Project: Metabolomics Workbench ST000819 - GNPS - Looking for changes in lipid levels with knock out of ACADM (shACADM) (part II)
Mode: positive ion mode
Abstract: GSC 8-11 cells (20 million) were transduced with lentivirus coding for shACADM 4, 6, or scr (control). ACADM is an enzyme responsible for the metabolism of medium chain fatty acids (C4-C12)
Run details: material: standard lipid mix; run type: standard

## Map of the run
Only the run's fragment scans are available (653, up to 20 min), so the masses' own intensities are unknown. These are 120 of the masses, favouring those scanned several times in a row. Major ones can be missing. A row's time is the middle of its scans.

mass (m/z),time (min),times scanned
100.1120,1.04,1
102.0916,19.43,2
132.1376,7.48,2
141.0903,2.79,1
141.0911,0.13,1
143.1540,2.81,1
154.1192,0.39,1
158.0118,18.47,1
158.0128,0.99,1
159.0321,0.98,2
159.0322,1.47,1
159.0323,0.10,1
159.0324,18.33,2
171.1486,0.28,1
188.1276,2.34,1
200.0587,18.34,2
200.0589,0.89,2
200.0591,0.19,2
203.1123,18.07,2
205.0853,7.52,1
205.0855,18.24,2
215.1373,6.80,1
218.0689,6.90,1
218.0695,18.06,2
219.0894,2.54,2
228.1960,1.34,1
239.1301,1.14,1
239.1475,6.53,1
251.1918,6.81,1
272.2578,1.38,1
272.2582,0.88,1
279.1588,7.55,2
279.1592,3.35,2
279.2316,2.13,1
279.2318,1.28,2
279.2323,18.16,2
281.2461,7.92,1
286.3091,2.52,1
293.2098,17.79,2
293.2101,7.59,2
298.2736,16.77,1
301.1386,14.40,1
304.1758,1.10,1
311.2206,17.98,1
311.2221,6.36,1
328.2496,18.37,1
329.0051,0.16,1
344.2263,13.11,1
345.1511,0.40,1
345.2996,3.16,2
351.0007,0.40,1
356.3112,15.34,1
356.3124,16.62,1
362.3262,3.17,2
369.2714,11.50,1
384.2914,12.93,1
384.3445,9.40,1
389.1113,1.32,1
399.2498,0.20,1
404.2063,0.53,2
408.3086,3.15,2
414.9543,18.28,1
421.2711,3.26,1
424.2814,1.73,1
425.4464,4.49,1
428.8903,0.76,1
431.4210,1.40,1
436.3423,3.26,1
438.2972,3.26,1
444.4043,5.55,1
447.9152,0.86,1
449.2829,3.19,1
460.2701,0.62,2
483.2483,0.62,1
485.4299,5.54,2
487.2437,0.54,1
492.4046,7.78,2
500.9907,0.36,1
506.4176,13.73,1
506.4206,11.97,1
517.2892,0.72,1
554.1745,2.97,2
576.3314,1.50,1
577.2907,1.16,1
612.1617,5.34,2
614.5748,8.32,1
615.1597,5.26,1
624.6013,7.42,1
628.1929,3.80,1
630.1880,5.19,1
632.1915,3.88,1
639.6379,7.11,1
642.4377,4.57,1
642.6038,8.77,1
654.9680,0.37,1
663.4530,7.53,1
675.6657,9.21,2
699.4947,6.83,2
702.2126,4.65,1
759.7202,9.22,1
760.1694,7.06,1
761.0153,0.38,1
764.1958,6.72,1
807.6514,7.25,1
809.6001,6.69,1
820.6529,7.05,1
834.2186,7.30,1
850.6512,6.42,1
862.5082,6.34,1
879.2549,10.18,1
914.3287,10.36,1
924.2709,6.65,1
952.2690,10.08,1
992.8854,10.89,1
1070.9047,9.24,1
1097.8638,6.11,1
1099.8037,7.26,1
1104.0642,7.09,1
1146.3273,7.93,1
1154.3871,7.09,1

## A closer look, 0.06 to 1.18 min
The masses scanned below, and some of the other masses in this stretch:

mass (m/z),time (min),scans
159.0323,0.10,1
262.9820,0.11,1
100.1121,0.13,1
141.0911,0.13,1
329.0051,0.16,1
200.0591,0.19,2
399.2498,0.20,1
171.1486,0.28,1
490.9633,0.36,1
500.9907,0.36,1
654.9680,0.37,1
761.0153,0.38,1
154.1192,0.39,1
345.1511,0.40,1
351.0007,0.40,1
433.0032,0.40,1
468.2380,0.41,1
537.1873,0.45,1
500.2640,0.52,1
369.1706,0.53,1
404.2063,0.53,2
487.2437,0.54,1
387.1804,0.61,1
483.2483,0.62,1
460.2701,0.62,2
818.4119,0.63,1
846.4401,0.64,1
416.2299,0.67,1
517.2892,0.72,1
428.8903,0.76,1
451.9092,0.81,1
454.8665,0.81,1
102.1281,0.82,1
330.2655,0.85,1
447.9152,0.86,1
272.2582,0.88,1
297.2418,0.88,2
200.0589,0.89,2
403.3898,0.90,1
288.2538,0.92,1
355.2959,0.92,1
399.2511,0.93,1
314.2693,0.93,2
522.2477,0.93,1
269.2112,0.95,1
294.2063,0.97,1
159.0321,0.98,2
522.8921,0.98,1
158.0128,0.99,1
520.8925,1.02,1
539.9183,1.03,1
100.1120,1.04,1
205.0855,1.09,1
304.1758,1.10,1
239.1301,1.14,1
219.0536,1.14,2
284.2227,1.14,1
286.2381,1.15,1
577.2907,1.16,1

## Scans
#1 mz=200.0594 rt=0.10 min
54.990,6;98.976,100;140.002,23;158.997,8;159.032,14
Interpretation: Reads as calcium adduct ion (CaC7H14NO3+).

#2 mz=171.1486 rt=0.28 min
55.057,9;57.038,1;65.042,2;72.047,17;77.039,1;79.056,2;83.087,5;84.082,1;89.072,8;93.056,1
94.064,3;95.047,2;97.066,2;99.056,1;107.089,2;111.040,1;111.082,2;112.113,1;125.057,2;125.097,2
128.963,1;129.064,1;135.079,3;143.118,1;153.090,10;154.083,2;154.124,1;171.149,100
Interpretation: C9H19N2O+; most likely C9H18N2O as [M+H]+. No structure assigned.

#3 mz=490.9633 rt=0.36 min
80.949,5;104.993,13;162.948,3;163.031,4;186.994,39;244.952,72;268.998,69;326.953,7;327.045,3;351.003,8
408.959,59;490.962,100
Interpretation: Reads as salt cluster ion (C10H15O10ClNa7+).

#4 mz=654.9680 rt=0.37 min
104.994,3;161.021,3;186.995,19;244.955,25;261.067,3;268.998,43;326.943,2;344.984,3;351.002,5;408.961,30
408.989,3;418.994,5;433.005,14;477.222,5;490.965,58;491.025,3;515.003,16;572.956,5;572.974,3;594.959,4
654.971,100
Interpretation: Reads as salt cluster ion (C14H21O14ClNa9+).

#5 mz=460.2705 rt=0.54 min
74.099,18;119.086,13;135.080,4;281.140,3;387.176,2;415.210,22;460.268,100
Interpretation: Precursor loses C2H7N to 415.210. Fragments with one fitting formula: 119.086 C9H11+.

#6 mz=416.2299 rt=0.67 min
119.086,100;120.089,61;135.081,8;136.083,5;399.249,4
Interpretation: Fragments with one fitting formula: 135.081 C9H11O+, 119.086 C9H11+.

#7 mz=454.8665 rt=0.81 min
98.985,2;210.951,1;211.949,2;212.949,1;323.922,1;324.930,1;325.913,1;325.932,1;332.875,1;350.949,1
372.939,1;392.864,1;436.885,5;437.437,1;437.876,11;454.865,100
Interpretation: Likely inorganic or metal-containing ion.

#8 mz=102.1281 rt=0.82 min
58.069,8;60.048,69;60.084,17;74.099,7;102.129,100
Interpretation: Tentative composition C6H16N+.

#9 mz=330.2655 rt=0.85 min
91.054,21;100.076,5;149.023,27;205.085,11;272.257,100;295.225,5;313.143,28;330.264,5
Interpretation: Fragments with one fitting formula: 91.054 C7H7+. Commonly read as 91.054 (benzyl or tropylium), though other structures fit. Candidate ion formulas, none certain: C18H36NO4+ 0.40.

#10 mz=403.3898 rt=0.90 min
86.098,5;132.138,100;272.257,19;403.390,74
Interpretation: Fragments with one fitting formula: 132.138 C7H18NO+. Candidate ion formulas, none certain: C23H51N2O3+ 0.13.

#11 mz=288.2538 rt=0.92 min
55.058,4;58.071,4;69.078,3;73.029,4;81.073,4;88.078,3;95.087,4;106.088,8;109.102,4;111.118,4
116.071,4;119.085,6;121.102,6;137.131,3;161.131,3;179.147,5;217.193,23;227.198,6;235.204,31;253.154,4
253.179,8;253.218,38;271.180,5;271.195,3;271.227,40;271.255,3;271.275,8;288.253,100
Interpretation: The ion is C16H34NO3+. A better scan would help confirm this.
Peak assignments:
  109.102: C8H13+
  116.071: C5H10NO2+ loss of C11H24O
  119.085: C9H11+
  217.193: C16H25+
  235.204: C16H27O+ loss of 2 H2O + NH3
  271.227: C16H31O3+ loss of NH3
  288.253: C16H34NO3+ precursor

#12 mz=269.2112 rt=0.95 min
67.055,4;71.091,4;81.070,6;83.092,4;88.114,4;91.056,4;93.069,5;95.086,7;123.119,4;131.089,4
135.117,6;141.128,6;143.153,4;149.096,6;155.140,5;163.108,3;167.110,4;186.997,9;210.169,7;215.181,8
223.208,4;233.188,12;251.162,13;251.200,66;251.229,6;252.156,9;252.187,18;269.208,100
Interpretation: Precursor loses H2O to 251.200. Candidate ion formulas, none certain: C16H29O3+ 0.89. Top candidate: [M+H]+ of C16H28O3. Under C16H29O3+: assigned product ions: 251.200 C16H27O2+, 141.128 C9H17O+, 135.117 C10H15+, 95.086 C7H11+, 93.069 C7H9+, 81.070 C6H9+.

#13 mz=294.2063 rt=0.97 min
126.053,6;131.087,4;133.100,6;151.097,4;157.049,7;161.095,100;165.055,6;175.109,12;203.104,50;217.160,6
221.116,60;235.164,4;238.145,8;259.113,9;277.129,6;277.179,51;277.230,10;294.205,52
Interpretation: The ion is C17H28NO3+. Another ion of the same compound would help confirm this.
Peak assignments:
  161.095: C11H13O+ loss of C6H15NO2
  165.055: C9H9O3+ loss of C8H19N
  221.116: C13H17O3+ loss of C4H11N
  277.179: C17H25O3+ loss of NH3
  294.205: C17H28NO3+ precursor

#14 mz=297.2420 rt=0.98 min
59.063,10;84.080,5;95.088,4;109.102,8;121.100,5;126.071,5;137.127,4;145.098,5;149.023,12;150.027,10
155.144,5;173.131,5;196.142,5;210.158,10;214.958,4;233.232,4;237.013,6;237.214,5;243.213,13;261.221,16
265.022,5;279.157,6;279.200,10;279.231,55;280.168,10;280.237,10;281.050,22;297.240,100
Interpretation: The ion is C18H33O3+.

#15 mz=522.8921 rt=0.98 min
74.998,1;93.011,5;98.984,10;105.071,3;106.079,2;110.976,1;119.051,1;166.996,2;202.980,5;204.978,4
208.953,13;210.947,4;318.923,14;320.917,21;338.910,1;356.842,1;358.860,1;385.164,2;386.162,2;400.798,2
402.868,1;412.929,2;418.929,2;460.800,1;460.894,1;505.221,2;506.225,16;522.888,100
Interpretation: Likely inorganic or metal-containing ion.

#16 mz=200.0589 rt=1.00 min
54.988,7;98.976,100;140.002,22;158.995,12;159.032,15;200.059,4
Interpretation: Reads as calcium adduct ion (CaC7H14NO3+).

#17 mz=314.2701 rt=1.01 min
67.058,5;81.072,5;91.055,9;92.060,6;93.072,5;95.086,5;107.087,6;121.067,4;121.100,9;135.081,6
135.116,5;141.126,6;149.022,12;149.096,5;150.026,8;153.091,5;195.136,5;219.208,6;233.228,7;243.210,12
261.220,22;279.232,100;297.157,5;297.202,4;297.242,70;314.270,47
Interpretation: C18H36NO3+; most likely C18H32O3 as [M+NH4]+. No structure assigned.
Peak assignments:
  91.055: C7H7+
  95.086: C7H11+
  121.100: C9H13+
  135.116: C10H15+
  141.126: C9H17O+ loss of C9H19NO2
  149.096: C10H13O+
  153.091: C9H13O2+
  243.210: C18H27+
  261.220: C18H29O+ loss of 2 H2O + NH3
  279.232: C18H31O2+ loss of H2O + NH3
  297.242: C18H33O3+ loss of NH3
  314.270: C18H36NO3+ precursor

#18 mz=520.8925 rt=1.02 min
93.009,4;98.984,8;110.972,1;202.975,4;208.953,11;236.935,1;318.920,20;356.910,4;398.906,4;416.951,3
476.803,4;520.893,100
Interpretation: Likely inorganic or metal-containing ion.

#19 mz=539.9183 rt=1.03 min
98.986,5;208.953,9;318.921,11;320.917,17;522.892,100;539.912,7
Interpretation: Likely inorganic or metal-containing ion.

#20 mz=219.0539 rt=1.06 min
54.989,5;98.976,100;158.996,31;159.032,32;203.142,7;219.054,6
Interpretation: Likely metal adduct ion.

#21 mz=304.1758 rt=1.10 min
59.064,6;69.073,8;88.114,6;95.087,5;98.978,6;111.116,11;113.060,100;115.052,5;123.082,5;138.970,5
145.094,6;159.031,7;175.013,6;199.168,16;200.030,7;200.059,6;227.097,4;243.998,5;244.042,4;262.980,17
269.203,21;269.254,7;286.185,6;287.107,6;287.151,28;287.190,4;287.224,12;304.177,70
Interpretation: Tentative composition C15H22N5O2+. This spectrum alone may not be enough to confirm it.
Peak assignments:
  111.116: C8H15+ loss of C7H7N5O2
  113.060: C6H9O2+ loss of C9H13N5
  287.151: C15H19N4O2+ loss of NH3
  304.177: C15H22N5O2+ precursor
Chance of each structure for C15H21N5O2 [M+H]+:
  N=C(N)NCCCC1NC(=O)C(Cc2ccccc2)NC1=O, p=55%
  something else, p=45%

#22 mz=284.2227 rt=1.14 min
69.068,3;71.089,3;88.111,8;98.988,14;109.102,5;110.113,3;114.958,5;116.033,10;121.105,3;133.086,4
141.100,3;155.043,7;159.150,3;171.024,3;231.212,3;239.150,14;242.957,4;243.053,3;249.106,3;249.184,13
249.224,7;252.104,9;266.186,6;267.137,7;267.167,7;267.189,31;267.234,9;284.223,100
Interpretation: Fragments with one fitting formula: 133.086 C6H13O3+, 109.102 C8H13+, 88.111 C5H14N+.

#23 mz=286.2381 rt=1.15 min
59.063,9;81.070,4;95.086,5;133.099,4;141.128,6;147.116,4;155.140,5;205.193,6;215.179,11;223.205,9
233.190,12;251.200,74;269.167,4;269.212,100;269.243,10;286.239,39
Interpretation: Tentative composition C16H32NO3+.
Peak assignments:
  81.070: C6H9+
  95.086: C7H11+ loss of C9H21NO3
  141.128: C9H17O+ loss of C7H15NO2
  147.116: C11H15+
  205.193: C15H25+
  215.179: C16H23+
  223.205: C15H27O+ loss of CH5NO2
  233.190: C16H25O+ loss of 2 H2O + NH3
  251.200: C16H27O2+ loss of H2O + NH3
  269.212: C16H29O3+ loss of NH3
  286.239: C16H32NO3+ precursor

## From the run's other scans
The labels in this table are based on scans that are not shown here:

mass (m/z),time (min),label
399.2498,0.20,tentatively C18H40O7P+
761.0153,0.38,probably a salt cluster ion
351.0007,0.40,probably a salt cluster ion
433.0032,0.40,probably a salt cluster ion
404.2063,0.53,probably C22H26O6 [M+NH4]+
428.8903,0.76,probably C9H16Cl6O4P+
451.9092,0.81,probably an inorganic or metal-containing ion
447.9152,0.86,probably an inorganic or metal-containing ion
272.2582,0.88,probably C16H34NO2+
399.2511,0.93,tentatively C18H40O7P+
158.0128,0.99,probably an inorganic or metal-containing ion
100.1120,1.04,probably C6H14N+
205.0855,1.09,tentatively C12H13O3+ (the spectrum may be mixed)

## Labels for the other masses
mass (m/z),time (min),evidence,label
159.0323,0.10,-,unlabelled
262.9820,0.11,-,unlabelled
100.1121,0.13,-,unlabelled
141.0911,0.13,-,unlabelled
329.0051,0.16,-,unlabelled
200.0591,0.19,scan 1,probably a calcium adduct ion
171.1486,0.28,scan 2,probably C9H18N2O [M+H]+
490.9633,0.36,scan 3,probably a salt cluster ion
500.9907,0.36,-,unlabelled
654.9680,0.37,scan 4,probably a salt cluster ion
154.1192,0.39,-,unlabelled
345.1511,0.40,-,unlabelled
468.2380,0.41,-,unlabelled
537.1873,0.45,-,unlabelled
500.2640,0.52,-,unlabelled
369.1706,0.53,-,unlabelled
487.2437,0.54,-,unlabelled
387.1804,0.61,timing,probably [M+H]+ of the molecule that gives 404.2063 (C22H26O6)
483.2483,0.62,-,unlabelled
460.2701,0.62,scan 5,unlabelled
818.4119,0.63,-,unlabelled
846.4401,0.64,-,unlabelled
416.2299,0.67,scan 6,unlabelled
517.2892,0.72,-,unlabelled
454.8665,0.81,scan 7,probably an inorganic or metal-containing ion
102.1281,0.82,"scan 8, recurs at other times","tentatively C6H16N+ (perhaps background, or a peak's tail)"
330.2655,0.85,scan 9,unlabelled
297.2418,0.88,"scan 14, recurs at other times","probably C18H33O3+ (perhaps background, or a peak's tail)"
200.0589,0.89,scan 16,probably a calcium adduct ion
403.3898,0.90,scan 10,unlabelled
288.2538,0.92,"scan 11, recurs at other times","probably C16H34NO3+ (perhaps background, or a peak's tail)"
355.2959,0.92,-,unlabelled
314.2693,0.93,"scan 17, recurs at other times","probably C18H32O3 [M+NH4]+ (perhaps background, or a peak's tail)"
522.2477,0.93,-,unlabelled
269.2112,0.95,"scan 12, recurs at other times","unlabelled (perhaps background, or a peak's tail)"
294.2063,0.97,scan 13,probably C17H28NO3+
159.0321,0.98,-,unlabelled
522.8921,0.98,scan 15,probably an inorganic or metal-containing ion
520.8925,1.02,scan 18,probably an inorganic or metal-containing ion
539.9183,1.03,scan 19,probably an inorganic or metal-containing ion
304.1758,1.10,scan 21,tentatively C15H22N5O2+
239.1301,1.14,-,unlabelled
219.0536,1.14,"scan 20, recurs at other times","probably a metal adduct ion (perhaps background, or a peak's tail)"
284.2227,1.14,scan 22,unlabelled
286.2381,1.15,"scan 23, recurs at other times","tentatively C16H32NO3+ (perhaps background, or a peak's tail)"
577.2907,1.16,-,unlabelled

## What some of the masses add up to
- At 0.53 min, 2 masses probably come from one molecule, C22H26O6: 404.2063 [M+NH4]+ and 387.1804 [M+H]+.